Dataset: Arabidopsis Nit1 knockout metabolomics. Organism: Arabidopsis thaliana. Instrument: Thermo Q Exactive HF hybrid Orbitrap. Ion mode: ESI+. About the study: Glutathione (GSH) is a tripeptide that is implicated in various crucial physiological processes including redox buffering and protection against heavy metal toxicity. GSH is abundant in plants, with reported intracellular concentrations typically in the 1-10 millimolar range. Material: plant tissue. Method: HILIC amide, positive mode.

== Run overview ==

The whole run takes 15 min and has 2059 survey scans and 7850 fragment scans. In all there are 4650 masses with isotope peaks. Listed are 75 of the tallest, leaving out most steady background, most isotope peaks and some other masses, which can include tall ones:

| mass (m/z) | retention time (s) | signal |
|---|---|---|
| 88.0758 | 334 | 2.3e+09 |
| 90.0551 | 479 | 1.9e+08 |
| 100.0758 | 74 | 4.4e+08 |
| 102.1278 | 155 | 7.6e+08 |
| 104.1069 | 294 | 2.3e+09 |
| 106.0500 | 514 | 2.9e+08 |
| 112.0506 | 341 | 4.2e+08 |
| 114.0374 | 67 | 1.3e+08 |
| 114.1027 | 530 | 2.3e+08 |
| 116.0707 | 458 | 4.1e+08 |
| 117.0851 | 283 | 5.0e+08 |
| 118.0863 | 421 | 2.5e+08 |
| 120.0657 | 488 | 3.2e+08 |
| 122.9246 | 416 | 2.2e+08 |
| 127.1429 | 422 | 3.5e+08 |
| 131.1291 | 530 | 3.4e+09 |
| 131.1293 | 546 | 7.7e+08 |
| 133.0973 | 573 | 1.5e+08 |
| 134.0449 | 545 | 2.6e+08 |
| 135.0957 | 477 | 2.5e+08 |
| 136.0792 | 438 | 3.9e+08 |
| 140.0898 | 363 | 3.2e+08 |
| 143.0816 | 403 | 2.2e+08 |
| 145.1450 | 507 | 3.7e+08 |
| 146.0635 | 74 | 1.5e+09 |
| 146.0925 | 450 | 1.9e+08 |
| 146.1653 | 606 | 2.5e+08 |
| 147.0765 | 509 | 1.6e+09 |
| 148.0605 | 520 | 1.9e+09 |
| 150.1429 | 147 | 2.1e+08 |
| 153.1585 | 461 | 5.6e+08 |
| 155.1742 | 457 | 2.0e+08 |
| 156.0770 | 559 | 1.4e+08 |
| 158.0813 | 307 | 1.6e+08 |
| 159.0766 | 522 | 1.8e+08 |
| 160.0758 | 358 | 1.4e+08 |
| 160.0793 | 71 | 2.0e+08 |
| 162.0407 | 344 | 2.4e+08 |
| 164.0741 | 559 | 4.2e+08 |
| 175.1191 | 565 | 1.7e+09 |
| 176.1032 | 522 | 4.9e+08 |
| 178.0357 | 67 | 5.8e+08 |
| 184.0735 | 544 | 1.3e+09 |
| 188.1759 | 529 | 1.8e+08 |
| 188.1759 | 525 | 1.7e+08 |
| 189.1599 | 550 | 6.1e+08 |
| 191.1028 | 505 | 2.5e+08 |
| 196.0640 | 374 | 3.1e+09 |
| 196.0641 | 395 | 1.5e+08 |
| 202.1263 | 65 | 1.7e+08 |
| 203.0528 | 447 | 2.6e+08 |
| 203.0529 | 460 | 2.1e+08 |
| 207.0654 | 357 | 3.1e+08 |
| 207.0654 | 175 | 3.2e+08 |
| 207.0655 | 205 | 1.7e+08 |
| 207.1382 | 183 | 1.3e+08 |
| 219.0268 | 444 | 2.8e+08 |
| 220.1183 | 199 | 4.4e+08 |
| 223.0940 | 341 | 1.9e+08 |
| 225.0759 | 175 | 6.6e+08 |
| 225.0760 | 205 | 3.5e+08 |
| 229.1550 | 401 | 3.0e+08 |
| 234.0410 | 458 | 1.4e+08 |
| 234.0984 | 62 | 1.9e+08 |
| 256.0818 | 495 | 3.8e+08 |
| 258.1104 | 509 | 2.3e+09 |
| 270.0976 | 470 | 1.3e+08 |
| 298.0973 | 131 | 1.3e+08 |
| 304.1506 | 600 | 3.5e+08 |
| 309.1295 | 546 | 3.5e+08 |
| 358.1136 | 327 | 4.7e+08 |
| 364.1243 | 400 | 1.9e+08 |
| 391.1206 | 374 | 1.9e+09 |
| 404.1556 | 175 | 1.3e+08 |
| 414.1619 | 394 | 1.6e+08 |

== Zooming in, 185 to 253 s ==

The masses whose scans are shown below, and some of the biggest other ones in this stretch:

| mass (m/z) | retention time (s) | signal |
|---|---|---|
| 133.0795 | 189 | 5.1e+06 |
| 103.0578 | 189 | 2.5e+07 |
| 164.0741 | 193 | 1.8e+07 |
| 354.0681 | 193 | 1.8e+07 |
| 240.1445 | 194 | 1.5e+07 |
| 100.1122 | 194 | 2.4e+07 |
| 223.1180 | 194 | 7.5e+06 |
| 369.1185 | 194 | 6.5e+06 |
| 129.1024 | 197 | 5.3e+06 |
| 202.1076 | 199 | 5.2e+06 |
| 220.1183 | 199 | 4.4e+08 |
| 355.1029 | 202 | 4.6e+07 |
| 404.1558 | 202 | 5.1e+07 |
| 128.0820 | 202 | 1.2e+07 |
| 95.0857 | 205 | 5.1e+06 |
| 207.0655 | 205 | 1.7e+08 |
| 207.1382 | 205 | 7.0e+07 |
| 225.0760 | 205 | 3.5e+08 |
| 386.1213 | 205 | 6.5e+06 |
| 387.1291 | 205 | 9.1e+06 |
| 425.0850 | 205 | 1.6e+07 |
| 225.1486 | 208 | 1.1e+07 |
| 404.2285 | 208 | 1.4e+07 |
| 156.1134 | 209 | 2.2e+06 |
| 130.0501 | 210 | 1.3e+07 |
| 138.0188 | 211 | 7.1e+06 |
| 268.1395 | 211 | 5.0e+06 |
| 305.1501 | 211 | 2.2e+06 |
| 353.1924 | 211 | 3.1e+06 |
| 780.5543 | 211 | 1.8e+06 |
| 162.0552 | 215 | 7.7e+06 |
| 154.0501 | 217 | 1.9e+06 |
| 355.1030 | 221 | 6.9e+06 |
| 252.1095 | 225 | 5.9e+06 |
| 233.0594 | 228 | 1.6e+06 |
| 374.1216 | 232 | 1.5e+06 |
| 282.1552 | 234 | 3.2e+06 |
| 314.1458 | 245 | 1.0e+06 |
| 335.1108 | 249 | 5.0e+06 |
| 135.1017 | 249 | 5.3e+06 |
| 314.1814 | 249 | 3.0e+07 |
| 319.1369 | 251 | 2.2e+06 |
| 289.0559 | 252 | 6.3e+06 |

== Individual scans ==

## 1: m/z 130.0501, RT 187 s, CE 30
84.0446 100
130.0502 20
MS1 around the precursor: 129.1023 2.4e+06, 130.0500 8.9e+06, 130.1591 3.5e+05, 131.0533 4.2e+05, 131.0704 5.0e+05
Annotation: Ion C5H8NO3+, likely [M+H]+ of C5H7NO3; structure open. (p = 0.71).
Ranked candidates for C5H7NO3 [M+H]+:
0.15 Pyroglutamic acid, O=C1CCC(C(=O)O)N1
0.85 something else

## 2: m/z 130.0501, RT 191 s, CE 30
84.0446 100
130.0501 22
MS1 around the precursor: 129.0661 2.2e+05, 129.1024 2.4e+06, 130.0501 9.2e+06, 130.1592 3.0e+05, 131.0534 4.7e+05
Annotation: Ion formula C5H8NO3+; adduct and structure open. A better scan would help confirm this. (p = 0.98).
Ranked candidates for C5H7NO3 [M+H]+:
0.32 Pyroglutamic acid, O=C1CCC(C(=O)O)N1
0.68 something else

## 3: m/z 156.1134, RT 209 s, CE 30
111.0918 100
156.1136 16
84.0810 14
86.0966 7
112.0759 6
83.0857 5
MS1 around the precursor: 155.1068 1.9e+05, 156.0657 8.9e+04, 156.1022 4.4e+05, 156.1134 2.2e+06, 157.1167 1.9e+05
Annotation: Assigned product ions: 112.0759 C6H10NO+, 111.0918 C6H11N2+, 86.0966 C5H12N+, 84.0810 C5H10N+. Ion C7H14N3O+, likely [M+H]+ of C7H13N3O; structure open. (p = 0.72) Likely class: Carboxylic acids and derivatives.

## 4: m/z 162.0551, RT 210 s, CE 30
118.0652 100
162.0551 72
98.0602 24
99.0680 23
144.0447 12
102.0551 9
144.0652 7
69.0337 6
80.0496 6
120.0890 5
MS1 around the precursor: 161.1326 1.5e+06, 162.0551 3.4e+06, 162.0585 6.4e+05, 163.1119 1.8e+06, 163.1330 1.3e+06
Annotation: Fragments: 144.0447 C9H6NO+, 118.0652 C8H8N+, 80.0496 C5H6N+, 69.0337 C4H5O+. Ion formula C9H8NO2+; adduct and structure open. (p = 1.00) Likely class: Indoles and derivatives.

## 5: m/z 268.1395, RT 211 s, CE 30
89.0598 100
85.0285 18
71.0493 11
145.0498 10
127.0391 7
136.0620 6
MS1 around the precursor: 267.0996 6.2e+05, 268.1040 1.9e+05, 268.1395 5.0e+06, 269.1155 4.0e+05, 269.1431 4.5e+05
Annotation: Assigned ions: 145.0498 C6H9O4+, 89.0598 C4H9O2+, 85.0285 C4H5O2+, 71.0493 C4H7O+. Ion C10H22NO7+, likely [M+NH4]+ of C10H18O7; structure open. (p = 0.99).
Ranked candidates for C10H18O7 [M+NH4]+:
0.05 CC(=O)CCOC1OC(CO)C(O)C(O)C1O (in silico)
0.04 3,4-epoxybutyl-alpha-glucopyranoside, OCC1OC(OCCC2CO2)C(O)C(O)C1O
0.03 CC(=O)C(C)OC1OC(CO)C(O)C(O)C1O (in silico)
0.88 something else

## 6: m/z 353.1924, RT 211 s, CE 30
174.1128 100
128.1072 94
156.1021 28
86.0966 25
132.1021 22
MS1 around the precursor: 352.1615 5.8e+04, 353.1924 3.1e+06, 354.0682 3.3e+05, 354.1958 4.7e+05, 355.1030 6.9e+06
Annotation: Assigned product ions: 174.1128 C8H16NO3+, 128.1072 C7H14NO+. Ion formula C14H29N2O8+; adduct and structure open. (p = 1.00) Likely class: Carboxylic acids and derivatives.

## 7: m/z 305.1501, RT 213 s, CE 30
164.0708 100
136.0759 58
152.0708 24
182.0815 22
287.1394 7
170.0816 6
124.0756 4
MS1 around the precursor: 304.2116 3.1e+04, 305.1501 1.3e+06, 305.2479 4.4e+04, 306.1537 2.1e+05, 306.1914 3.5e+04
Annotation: Assigned ions: 164.0708 C9H10NO2+, 152.0708 C8H10NO2+, 136.0759 C8H10NO+. Ion formula C16H21N2O4+; adduct and structure open. (p = 1.00) Likely class: Pyridines and derivatives.

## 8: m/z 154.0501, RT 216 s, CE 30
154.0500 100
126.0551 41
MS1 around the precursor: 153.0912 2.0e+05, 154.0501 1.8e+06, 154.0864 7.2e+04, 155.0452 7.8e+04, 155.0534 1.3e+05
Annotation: Ion C7H8NO3+, likely [M+H]+ of C7H7NO3; structure open. (p = 0.99)

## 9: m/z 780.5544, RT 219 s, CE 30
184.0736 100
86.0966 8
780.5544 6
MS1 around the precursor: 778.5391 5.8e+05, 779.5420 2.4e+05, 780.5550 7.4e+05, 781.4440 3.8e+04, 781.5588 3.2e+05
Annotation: Assigned product ions: 184.0736 C5H15NO4P+, 86.0966 C5H12N+. PC 36:5, C44H78NO8P, [M+H]+; phosphatidylcholine by its class-specific fragments. Sum composition; the individual chains are not resolved.

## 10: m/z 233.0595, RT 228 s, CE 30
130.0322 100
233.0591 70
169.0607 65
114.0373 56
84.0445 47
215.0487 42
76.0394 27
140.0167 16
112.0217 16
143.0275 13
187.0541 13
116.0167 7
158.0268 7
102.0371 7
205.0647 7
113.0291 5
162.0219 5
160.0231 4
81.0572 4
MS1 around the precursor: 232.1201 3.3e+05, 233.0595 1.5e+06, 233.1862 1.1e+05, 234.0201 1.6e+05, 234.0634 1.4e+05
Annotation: Fragments: 169.0607 C7H9N2O3+, 130.0322 C5H8NOS+. Ion formula C8H13N2O4S+; adduct and structure open. (p = 0.99) Likely class: Carboxylic acids and derivatives.

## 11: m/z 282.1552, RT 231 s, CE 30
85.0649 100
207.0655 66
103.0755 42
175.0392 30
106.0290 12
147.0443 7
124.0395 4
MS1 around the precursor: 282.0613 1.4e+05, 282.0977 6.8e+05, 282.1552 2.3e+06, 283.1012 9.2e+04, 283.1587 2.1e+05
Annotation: Fragment formulas: 147.0443 C9H7O2+, 103.0755 C5H11O2+, 85.0649 C5H9O+. Ion C11H24NO7+, likely [M+NH4]+ of C11H20O7; structure open. (p = 0.99)

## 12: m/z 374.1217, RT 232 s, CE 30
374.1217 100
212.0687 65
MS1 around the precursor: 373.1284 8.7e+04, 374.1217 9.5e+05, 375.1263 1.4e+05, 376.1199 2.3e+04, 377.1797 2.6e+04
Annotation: Ion C14H25KNO8+, likely [M+K]+ of C14H25NO8; structure open. (p = 0.92) Likely class: Carboxylic acids and derivatives. Another ion of the same compound would help confirm this.

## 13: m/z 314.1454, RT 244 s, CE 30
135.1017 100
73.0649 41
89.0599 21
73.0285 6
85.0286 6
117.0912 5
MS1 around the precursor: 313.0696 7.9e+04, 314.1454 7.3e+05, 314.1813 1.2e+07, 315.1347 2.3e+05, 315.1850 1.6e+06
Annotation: Tentative formulas, best first: C11H24NO9+ 0.71. Under C11H24NO9+: fragment formulas: 135.1017 C6H15O3+, 117.0912 C6H13O2+, 89.0599 C4H9O2+, 85.0286 C4H5O2+, 73.0649 C4H9O+, 73.0285 C3H5O2+. The spectrum may be mixed.

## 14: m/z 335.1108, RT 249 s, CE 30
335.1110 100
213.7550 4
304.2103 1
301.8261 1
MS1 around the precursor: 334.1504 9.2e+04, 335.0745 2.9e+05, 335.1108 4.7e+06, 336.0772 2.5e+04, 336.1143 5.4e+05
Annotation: Ion formula C12H24KO8+; adduct and structure open. Another ion of the same compound would help confirm this.

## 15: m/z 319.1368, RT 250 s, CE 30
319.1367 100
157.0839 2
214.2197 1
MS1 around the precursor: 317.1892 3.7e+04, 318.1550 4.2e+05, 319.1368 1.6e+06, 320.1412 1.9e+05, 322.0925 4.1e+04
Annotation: Appears at about the same time as scan 14, and together they fit one molecule, C12H24O8, as [M+K]+ there and [M+Na]+ here. That would make the ion C12H24NaO8+.

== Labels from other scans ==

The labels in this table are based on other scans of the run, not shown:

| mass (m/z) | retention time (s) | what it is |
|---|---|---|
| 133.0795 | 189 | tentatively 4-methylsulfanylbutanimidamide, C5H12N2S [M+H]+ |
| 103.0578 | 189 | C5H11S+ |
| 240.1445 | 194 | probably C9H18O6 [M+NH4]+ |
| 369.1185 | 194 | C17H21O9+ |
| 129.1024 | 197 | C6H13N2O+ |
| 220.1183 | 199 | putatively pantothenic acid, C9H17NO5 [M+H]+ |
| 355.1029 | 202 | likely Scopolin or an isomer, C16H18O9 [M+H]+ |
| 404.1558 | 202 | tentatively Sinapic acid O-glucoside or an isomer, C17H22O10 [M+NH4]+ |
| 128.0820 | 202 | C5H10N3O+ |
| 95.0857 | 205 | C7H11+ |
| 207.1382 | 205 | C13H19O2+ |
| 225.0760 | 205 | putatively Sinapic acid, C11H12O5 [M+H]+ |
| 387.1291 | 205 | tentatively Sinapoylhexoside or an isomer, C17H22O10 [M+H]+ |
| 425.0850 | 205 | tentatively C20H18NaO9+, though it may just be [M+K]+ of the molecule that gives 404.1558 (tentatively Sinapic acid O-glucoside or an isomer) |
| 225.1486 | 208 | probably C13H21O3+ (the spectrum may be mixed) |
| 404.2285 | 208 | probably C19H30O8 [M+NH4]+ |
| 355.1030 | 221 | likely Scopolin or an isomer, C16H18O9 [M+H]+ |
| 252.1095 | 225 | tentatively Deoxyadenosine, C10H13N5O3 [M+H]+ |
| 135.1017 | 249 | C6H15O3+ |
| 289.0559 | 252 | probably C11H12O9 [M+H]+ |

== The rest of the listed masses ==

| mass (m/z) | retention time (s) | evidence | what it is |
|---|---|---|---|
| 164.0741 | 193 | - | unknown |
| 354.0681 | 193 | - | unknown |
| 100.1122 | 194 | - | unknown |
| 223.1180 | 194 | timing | probably [M+H]+ of the molecule that gives 240.1445 (C9H18O6) |
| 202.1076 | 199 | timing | probably [M+H-H2O]+ of the molecule that gives 220.1183 (putatively pantothenic acid) |
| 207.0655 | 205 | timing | probably [M+H-H2O]+ of the molecule that gives 225.0760 (putatively Sinapic acid) |
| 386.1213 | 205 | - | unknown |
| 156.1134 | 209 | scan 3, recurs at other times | probably C7H13N3O [M+H]+ (perhaps background, or a peak's tail) |
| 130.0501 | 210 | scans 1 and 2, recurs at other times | probably C5H7NO3 [M+H]+ (perhaps background, or a peak's tail) |
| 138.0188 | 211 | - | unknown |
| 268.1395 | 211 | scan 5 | probably C10H18O7 [M+NH4]+ |
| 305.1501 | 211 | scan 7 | C16H21N2O4+ |
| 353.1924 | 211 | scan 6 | C14H29N2O8+ |
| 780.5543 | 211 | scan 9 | PC 36:5, C44H78NO8P [M+H]+ |
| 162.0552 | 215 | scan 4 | C9H8NO2+ |
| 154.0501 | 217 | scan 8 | probably C7H7NO3 [M+H]+ |
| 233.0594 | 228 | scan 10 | C8H13N2O4S+ |
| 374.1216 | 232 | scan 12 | probably C14H25NO8 [M+K]+ |
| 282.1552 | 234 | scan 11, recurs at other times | probably C11H20O7 [M+NH4]+ (perhaps background, or a peak's tail) |
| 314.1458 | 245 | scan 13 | unknown |
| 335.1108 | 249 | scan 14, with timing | probably [M+K]+ of the molecule that gives 319.1369 (C12H24O8) |
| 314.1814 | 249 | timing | probably [M+NH4]+ of the molecule that gives 319.1369 (C12H24O8) |
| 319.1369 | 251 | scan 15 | probably C12H24O8 [M+Na]+ |

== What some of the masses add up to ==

- At 194 s, 2 masses probably come from one molecule, C9H18O6: 240.1445 [M+NH4]+ and 223.1180 [M+H]+.
- At 199 s, 2 masses probably come from one molecule, putatively pantothenic acid (C9H17NO5): 220.1183 [M+H]+ and 202.1076 [M+H-H2O]+.
- At 205 s, 2 masses probably come from one molecule, putatively Sinapic acid (C11H12O5): 225.0760 [M+H]+ and 207.0655 [M+H-H2O]+.
- At 251 s, 3 masses probably come from one molecule, C12H24O8: 319.1369 [M+Na]+, 314.1814 [M+NH4]+ and 335.1108 [M+K]+.